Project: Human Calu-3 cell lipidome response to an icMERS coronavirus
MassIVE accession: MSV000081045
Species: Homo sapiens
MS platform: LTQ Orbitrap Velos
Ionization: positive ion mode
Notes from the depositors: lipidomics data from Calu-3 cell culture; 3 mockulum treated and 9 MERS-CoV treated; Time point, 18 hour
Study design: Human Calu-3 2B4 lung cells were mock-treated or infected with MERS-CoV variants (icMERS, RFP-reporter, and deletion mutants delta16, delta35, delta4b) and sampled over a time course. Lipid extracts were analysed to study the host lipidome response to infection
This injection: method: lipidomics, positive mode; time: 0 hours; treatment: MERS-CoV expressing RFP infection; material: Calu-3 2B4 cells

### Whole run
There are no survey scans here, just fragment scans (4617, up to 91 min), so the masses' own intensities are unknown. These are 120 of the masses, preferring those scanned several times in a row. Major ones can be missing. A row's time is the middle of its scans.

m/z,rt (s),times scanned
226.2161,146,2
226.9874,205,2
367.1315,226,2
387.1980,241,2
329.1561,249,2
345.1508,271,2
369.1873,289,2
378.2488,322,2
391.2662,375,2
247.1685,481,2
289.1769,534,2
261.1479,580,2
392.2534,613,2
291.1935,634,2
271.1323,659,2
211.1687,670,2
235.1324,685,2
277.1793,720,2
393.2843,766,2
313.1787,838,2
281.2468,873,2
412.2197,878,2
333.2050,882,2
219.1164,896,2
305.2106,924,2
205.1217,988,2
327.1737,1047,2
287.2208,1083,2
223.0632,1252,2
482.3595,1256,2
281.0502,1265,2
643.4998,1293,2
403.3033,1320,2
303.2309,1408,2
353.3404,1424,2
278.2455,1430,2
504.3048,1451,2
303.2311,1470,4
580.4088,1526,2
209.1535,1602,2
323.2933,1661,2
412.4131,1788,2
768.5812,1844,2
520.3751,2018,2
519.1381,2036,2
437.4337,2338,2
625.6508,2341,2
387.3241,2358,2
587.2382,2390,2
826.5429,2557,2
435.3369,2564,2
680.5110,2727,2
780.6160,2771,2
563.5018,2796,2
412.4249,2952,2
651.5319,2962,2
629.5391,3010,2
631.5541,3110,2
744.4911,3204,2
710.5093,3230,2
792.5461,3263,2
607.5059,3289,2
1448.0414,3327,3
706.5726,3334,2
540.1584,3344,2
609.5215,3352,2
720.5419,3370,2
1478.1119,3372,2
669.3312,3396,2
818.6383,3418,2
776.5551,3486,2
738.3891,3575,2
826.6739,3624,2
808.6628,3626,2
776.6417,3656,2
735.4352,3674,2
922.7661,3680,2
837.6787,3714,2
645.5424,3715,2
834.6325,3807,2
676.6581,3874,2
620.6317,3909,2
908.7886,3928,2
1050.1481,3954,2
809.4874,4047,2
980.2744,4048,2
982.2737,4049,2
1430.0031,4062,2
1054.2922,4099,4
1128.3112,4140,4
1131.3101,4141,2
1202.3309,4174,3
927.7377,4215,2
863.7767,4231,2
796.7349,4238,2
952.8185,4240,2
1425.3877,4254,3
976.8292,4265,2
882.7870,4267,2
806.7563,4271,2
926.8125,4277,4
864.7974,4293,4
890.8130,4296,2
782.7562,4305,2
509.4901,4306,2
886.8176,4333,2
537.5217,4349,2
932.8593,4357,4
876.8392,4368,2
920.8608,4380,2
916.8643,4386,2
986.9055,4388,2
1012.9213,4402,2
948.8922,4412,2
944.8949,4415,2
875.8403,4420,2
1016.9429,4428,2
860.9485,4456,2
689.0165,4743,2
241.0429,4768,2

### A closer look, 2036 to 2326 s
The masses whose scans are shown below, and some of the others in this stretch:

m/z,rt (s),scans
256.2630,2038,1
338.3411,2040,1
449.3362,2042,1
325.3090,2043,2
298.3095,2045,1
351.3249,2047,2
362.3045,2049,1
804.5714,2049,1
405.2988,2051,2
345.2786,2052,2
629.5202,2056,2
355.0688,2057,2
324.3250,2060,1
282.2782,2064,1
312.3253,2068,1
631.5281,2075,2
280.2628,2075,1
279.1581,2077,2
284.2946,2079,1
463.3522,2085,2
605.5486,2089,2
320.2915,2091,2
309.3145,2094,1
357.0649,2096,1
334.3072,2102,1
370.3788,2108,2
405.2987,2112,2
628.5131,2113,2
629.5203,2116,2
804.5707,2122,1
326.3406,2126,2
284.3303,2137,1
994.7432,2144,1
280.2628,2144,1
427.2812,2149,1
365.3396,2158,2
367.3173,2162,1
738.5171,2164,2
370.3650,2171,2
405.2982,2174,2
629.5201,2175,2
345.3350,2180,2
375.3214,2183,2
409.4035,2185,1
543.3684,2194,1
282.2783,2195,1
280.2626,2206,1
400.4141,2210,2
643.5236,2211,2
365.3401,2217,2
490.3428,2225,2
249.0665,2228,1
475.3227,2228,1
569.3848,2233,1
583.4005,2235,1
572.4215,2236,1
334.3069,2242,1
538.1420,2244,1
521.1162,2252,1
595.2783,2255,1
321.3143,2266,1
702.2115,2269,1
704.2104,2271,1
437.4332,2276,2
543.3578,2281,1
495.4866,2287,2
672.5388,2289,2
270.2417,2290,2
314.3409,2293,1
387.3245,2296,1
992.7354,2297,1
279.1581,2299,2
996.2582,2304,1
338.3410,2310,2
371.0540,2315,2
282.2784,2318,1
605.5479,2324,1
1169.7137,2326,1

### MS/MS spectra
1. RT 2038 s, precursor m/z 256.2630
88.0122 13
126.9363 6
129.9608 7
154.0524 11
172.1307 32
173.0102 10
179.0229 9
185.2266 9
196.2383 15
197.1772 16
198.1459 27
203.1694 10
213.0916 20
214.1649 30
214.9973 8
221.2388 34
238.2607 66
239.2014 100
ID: Best ion formula, uncertain: C16H34NO+. Some main peaks are unassigned, so the spectrum may be mixed.

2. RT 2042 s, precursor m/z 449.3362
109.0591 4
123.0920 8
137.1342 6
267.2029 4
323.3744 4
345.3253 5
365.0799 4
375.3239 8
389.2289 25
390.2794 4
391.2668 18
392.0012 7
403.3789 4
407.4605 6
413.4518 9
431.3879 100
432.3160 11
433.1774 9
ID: Best ion formula, uncertain: C26H45N2O4+. A better scan would help confirm this. Some main peaks are unassigned, so the spectrum may be mixed.

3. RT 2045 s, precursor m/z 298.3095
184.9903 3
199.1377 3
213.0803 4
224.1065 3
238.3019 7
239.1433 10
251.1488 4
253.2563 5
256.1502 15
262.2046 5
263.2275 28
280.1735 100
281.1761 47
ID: Best ion formula, uncertain: C19H40NO+. Some main peaks are unassigned, so the spectrum may be mixed.

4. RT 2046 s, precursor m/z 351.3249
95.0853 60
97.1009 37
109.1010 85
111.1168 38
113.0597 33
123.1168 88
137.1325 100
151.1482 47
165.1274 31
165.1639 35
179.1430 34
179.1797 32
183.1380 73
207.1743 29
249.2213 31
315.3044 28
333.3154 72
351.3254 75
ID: Ion formula C23H43O2+; adduct and structure open. (p = 0.98).
Annotated peaks:
  95.0853 C7H11+
  97.1009 C7H13+
  109.1010 C8H13+
  111.1168 C8H15+
  113.0597 C6H9O2+
  123.1168 C9H15+
  137.1325 C10H17+
  151.1482 C11H19+
  165.1274 C11H17O+
  165.1639 C12H21+
  179.1430 C12H19O+
  179.1797 C13H23+
  183.1380 C11H19O2+
  207.1743 C14H23O+
  249.2213 C17H29O+
  315.3044 C23H39+
  333.3154 C23H41O+
  351.3254 precursor

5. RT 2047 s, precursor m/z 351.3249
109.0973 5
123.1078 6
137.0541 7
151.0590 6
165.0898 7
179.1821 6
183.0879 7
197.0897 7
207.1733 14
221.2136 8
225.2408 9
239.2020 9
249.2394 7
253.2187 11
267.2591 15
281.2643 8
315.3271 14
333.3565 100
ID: Ion formula C23H43O2+; adduct and structure open. A better scan would help confirm this. Some main peaks are unassigned, so the spectrum may be mixed.

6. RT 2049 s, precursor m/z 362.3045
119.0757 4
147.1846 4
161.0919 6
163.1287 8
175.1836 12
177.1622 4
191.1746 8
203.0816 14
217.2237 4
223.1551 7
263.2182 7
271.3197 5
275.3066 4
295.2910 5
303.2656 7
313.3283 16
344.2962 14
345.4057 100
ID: Best ion formula, uncertain: C23H40NO2+. Some main peaks are unassigned, so the spectrum may be mixed.

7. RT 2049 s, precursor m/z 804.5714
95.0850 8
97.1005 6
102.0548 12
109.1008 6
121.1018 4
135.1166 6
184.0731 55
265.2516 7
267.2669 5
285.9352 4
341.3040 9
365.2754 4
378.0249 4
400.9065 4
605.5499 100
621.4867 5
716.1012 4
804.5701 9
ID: C43H83NO10P+; most likely C43H82NO10P as [M+H]+. No structure assigned. (p = 0.96). Likely class: Glycerophospholipids.
Annotated peaks:
  95.0850 C7H11+
  97.1005 C7H13+
  102.0548 C4H8NO2+
  109.1008 C8H13+
  121.1018 C9H13+
  135.1166 C10H15+
  184.0731 C5H15NO4P+
  265.2516 C18H33O+
  267.2669 C18H35O+
  341.3040 C21H41O3+
  605.5499 C39H73O4+
  804.5701 precursor

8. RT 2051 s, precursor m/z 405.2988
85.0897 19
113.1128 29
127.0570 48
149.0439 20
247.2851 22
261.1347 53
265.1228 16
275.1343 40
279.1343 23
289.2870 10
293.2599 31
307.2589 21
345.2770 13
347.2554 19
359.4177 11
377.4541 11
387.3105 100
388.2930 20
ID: Best ion formula, uncertain: C25H41O4+. A better scan would help confirm this. Some main peaks are unassigned, so the spectrum may be mixed.

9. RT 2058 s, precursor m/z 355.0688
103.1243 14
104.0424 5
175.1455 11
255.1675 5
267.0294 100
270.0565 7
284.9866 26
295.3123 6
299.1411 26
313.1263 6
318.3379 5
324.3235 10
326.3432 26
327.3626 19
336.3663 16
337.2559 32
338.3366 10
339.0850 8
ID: Reads as siloxane background ion. A better scan would help confirm this. (p = 0.93)

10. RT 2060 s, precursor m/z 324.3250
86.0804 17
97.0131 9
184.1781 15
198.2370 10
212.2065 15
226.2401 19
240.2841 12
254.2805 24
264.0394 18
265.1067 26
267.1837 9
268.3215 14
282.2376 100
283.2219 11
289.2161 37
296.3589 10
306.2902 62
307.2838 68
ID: Ion formula C21H42NO+; adduct and structure open. A better scan would help confirm this. Some main peaks are unassigned, so the spectrum may be mixed.

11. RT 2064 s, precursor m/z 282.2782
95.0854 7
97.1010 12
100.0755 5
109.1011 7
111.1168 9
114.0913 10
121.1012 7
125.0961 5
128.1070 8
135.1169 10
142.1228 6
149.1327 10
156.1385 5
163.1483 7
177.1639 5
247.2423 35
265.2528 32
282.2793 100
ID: A weak lead: FA 18:1 amide, C18H35NO, [M+H]+. (p = 0.61).
Annotated peaks:
  95.0854 C7H11+
  97.1010 C7H13+
  100.0755 C5H10NO+
  109.1011 C8H13+
  111.1168 C8H15+
  114.0913 C6H12NO+
  121.1012 C9H13+
  125.0961 C8H13O+
  128.1070 C7H14NO+
  135.1169 C10H15+
  142.1228 C8H16NO+
  149.1327 C11H17+
  156.1385 C9H18NO+
  247.2423 C18H31+
  265.2528 C18H33O+
  282.2793 precursor

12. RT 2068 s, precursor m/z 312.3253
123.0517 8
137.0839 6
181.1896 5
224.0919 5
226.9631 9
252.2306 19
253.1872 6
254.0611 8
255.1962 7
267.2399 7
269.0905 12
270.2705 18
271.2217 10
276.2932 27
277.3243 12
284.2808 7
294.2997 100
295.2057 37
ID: Best ion formula, uncertain: C20H42NO+. A better scan would help confirm this.

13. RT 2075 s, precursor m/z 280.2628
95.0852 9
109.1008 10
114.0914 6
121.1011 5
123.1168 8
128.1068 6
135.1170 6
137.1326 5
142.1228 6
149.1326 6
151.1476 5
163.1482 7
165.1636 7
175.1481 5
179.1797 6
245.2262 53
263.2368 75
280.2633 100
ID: Ion formula C18H34NO+; adduct and structure open. (p = 1.00). Likely class: Fatty Acyls.
Annotated peaks:
  95.0852 C7H11+
  109.1008 C8H13+
  114.0914 C6H12NO+
  121.1011 C9H13+
  123.1168 C9H15+
  128.1068 C7H14NO+
  135.1170 C10H15+
  137.1326 C10H17+
  142.1228 C8H16NO+
  149.1326 C11H17+
  151.1476 C11H19+
  163.1482 C12H19+
  165.1636 C12H21+
  179.1797 C13H23+
  245.2262 C18H29+
  263.2368 C18H31O+
  280.2633 precursor

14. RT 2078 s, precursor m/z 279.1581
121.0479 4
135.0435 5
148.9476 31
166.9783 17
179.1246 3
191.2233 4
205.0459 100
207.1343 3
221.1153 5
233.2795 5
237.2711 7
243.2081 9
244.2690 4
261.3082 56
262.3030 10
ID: Ion formula C16H23O4+; adduct and structure open. A better scan would help confirm this. Some main peaks are unassigned, so the spectrum may be mixed.

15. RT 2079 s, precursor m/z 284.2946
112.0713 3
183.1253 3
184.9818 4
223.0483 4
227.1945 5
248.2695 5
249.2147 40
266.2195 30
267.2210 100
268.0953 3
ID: Best ion formula, uncertain: C18H38NO+. A better scan would help confirm this. Some main peaks are unassigned, so the spectrum may be mixed.

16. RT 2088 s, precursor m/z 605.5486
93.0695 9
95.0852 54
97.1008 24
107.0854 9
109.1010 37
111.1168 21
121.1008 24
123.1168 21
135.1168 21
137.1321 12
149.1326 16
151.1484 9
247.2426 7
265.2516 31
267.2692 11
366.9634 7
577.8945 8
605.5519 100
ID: C39H73O4+; most likely C39H74O5 as [M+H-H2O]+. No structure assigned. (p = 0.90). Likely class: Glycerolipids.
Annotated peaks:
  93.0695 C7H9+
  95.0852 C7H11+
  97.1008 C7H13+
  107.0854 C8H11+
  109.1010 C8H13+
  111.1168 C8H15+
  121.1008 C9H13+
  123.1168 C9H15+
  135.1168 C10H15+
  137.1321 C10H17+
  149.1326 C11H17+
  151.1484 C11H19+
  247.2426 C18H31+
  265.2516 C18H33O+
  267.2692 C18H35O+
  605.5519 precursor

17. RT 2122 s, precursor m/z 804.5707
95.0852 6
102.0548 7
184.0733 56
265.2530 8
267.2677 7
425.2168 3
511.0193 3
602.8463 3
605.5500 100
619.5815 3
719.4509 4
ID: C43H83NO10P+; most likely C43H82NO10P as [M+H]+. No structure assigned. (p = 0.95). Likely class: Glycerophospholipids.
Annotated peaks:
  95.0852 C7H11+
  102.0548 C4H8NO2+
  184.0733 C5H15NO4P+
  265.2530 C18H33O+
  267.2677 C18H35O+
  605.5500 C39H73O4+

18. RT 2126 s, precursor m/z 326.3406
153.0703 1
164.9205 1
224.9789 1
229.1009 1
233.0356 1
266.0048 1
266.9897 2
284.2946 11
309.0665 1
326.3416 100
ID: Ion formula C21H44NO+; adduct and structure open. (p = 0.91).
Annotated peaks:
  284.2946 C18H38NO+
  326.3416 precursor
Structure candidates for C21H43NO [M+H]+, most likely first:
  N-propan-2-yloctadecanamide, CCCCCCCCCCCCCCCCCC(=O)NC(C)C: 0.11
  16-methyl-N-propan-2-ylheptadecanamide, CC(C)CCCCCCCCCCCCCCC(=O)NC(C)C: 0.04
  other: 0.85

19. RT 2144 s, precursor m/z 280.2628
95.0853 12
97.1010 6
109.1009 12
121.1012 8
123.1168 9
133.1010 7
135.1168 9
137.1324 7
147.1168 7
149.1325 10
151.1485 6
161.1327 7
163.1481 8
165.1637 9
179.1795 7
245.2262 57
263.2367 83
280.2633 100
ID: Ion formula C18H34NO+; adduct and structure open. (p = 1.00). Likely class: Fatty Acyls.
Annotated peaks:
  95.0853 C7H11+
  97.1010 C7H13+
  109.1009 C8H13+
  121.1012 C9H13+
  123.1168 C9H15+
  133.1010 C10H13+
  135.1168 C10H15+
  137.1324 C10H17+
  147.1168 C11H15+
  149.1325 C11H17+
  151.1485 C11H19+
  163.1481 C12H19+
  165.1637 C12H21+
  179.1795 C13H23+
  245.2262 C18H29+
  263.2367 C18H31O+
  280.2633 precursor

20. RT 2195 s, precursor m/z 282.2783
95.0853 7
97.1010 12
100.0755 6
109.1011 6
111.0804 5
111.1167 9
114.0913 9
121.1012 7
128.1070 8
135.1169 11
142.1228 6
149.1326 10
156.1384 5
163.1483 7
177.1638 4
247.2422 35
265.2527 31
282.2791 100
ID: C18H35NO, seen as [M+H]+: FA 18:1 amide. The chain is known only by its carbons and double bonds. Class: fatty acid amide.
Annotated peaks:
  95.0853 C7H11+
  97.1010 C7H13+
  100.0755 C5H10NO+
  109.1011 C8H13+
  111.0804 C7H11O+
  111.1167 C8H15+
  114.0913 C6H12NO+
  121.1012 C9H13+
  128.1070 C7H14NO+
  135.1169 C10H15+
  142.1228 C8H16NO+
  149.1326 C11H17+
  156.1384 C9H18NO+
  247.2422 C18H31+
  265.2527 C18H33O+
  282.2791 precursor

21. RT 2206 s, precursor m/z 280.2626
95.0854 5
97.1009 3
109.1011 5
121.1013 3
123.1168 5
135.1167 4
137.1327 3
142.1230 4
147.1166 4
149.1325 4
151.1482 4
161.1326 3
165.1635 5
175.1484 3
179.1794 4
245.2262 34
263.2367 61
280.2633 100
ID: Ion formula C18H34NO+; adduct and structure open. (p = 1.00). Likely class: Fatty Acyls.
Annotated peaks:
  95.0854 C7H11+
  97.1009 C7H13+
  109.1011 C8H13+
  121.1013 C9H13+
  123.1168 C9H15+
  135.1167 C10H15+
  137.1327 C10H17+
  142.1230 C8H16NO+
  147.1166 C11H15+
  149.1325 C11H17+
  151.1482 C11H19+
  165.1635 C12H21+
  179.1794 C13H23+
  245.2262 C18H29+
  263.2367 C18H31O+
  280.2633 precursor

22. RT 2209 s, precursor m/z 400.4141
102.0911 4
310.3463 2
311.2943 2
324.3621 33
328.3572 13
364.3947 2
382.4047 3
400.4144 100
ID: Best ion formula, uncertain: C25H54NO2+. (p = 0.77).
Annotated peaks:
  102.0911 C5H12NO+
  310.3463 C21H44N+
  324.3621 C22H46N+
  328.3572 C21H46NO+
  364.3947 C25H50N+
  382.4047 C25H52NO+
  400.4144 precursor

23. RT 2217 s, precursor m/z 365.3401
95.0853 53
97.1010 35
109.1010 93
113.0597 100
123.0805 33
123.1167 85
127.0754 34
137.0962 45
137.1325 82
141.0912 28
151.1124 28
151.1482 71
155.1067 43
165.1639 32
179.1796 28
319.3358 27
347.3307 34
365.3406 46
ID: Ion formula C24H45O2+; adduct and structure open. (p = 0.96).
Annotated peaks:
  95.0853 C7H11+
  97.1010 C7H13+
  109.1010 C8H13+
  113.0597 C6H9O2+
  123.0805 C8H11O+
  123.1167 C9H15+
  127.0754 C7H11O2+
  137.0962 C9H13O+
  137.1325 C10H17+
  141.0912 C8H13O2+
  151.1124 C10H15O+
  151.1482 C11H19+
  155.1067 C9H15O2+
  165.1639 C12H21+
  179.1796 C13H23+
  319.3358 C23H43+
  347.3307 C24H43O+
  365.3406 precursor

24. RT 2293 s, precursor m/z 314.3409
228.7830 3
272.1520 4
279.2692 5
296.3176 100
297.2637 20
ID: Best ion formula, uncertain: C20H44NO+.

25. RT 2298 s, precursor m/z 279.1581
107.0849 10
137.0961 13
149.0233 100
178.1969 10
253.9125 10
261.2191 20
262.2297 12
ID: C16H23O4+; most likely C16H22O4 as [M+H]+. No structure assigned. (p = 0.97). Likely class: Benzene and substituted derivatives.
Annotated peaks:
  107.0849 C8H11+
  137.0961 C9H13O+
  149.0233 C8H5O3+

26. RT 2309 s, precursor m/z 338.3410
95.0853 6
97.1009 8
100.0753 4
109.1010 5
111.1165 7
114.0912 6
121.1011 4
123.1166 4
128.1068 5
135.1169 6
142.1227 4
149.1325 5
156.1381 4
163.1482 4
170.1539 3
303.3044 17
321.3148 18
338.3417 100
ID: FA 22:1 amide, C22H43NO, [M+H]+ (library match). Belongs to fatty acid amide.
Annotated peaks:
  95.0853 C7H11+
  97.1009 C7H13+
  100.0753 C5H10NO+
  109.1010 C8H13+
  111.1165 C8H15+
  114.0912 C6H12NO+
  121.1011 C9H13+
  123.1166 C9H15+
  128.1068 C7H14NO+
  135.1169 C10H15+
  142.1227 C8H16NO+
  149.1325 C11H17+
  156.1381 C9H18NO+
  163.1482 C12H19+
  170.1539 C10H20NO+
  303.3044 C22H39+
  321.3148 C22H41O+
  338.3417 precursor

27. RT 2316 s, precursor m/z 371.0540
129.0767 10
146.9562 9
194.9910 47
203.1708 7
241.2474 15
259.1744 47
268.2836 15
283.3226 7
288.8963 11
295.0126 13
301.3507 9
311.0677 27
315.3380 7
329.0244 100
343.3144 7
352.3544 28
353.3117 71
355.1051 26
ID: Reads as metal adduct ion. A better scan would help confirm this. (p = 0.76)

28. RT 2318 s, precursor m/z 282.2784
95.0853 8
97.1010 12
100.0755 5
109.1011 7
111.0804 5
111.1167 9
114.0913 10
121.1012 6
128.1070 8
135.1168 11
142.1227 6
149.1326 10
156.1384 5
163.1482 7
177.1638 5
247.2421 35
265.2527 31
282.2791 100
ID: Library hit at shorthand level: FA 18:1 amide | C18H35NO | [M+H]+. Belongs to fatty acid amide.
Annotated peaks:
  95.0853 C7H11+
  97.1010 C7H13+
  100.0755 C5H10NO+
  109.1011 C8H13+
  111.0804 C7H11O+
  111.1167 C8H15+
  114.0913 C6H12NO+
  121.1012 C9H13+
  128.1070 C7H14NO+
  135.1168 C10H15+
  142.1227 C8H16NO+
  149.1326 C11H17+
  156.1384 C9H18NO+
  247.2421 C18H31+
  265.2527 C18H33O+
  282.2791 precursor

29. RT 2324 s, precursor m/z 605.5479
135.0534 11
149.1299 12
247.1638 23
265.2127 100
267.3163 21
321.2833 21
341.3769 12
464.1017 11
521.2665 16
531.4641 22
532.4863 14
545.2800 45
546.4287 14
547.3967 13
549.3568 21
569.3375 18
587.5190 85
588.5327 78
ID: Best ion formula, uncertain: C39H73O4+.

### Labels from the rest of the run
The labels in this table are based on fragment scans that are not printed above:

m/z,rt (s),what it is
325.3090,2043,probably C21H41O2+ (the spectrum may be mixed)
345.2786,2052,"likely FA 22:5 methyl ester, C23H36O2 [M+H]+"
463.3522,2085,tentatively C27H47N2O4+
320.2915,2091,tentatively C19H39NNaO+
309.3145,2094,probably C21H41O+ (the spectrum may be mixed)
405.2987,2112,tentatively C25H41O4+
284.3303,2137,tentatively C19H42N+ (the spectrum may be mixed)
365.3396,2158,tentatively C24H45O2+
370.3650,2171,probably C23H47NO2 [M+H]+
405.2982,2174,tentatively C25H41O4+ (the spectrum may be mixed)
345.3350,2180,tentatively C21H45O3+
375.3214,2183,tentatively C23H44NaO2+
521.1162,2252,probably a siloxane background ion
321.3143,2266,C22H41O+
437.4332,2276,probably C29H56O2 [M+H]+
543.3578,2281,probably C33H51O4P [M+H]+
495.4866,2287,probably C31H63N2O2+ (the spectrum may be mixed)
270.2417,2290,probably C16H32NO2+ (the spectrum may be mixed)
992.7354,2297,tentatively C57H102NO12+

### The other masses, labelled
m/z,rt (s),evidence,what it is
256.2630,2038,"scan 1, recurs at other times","tentatively C16H34NO+ (the spectrum may be mixed) (perhaps background, or a peak's tail)"
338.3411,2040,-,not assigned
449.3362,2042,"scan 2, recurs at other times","tentatively C26H45N2O4+ (the spectrum may be mixed) (perhaps background, or a peak's tail)"
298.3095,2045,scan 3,tentatively C19H40NO+ (the spectrum may be mixed)
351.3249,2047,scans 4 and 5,C23H43O2+
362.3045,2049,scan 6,tentatively C23H40NO2+ (the spectrum may be mixed)
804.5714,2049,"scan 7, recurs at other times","probably C43H82NO10P [M+H]+ (perhaps background, or a peak's tail)"
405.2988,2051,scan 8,tentatively C25H41O4+ (the spectrum may be mixed)
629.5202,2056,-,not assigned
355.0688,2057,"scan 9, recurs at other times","probably a siloxane background ion (perhaps background, or a peak's tail)"
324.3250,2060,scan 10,probably C21H42NO+ (the spectrum may be mixed)
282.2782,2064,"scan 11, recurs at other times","tentatively FA 18:1 amide, C18H35NO [M+H]+, usually a lab contaminant (perhaps background, or a peak's tail)"
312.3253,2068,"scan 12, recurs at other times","tentatively C20H42NO+ (perhaps background, or a peak's tail)"
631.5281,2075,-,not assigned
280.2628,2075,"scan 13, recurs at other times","C18H34NO+ (perhaps background, or a peak's tail)"
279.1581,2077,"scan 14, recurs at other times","probably C16H23O4+ (the spectrum may be mixed) (perhaps background, or a peak's tail)"
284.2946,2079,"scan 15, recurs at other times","tentatively C18H38NO+ (the spectrum may be mixed) (perhaps background, or a peak's tail)"
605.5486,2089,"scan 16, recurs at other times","probably C39H74O5 [M+H-H2O]+ (perhaps background, or a peak's tail)"
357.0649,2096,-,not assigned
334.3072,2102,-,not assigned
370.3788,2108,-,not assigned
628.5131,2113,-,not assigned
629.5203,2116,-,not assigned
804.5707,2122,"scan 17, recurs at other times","probably C43H82NO10P [M+H]+ (perhaps background, or a peak's tail)"
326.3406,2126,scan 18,C21H44NO+
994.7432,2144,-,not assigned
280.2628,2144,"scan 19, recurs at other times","C18H34NO+ (perhaps background, or a peak's tail)"
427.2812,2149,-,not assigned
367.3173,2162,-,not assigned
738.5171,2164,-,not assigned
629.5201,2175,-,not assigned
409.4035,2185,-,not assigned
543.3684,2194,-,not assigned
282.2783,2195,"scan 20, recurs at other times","putatively FA 18:1 amide, C18H35NO [M+H]+, usually a lab contaminant (perhaps background, or a peak's tail)"
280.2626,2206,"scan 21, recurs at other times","C18H34NO+ (perhaps background, or a peak's tail)"
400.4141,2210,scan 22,tentatively C25H54NO2+
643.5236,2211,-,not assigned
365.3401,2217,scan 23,C24H45O2+
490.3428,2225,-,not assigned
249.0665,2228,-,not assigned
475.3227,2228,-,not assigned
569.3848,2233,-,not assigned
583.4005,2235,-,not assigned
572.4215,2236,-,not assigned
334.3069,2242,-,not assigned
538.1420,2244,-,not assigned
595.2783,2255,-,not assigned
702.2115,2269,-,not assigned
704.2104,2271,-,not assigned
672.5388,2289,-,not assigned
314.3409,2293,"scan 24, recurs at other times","tentatively C20H44NO+ (perhaps background, or a peak's tail)"
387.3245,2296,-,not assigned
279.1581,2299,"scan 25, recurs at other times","probably C16H22O4 [M+H]+ (perhaps background, or a peak's tail)"
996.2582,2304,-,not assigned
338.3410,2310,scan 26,"putatively FA 22:1 amide, C22H43NO [M+H]+, usually a lab contaminant"
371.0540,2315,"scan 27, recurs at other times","probably a metal adduct ion (perhaps background, or a peak's tail)"
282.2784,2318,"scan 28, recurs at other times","putatively FA 18:1 amide, C18H35NO [M+H]+, usually a lab contaminant (perhaps background, or a peak's tail)"
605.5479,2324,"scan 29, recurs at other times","tentatively C39H73O4+ (perhaps background, or a peak's tail)"
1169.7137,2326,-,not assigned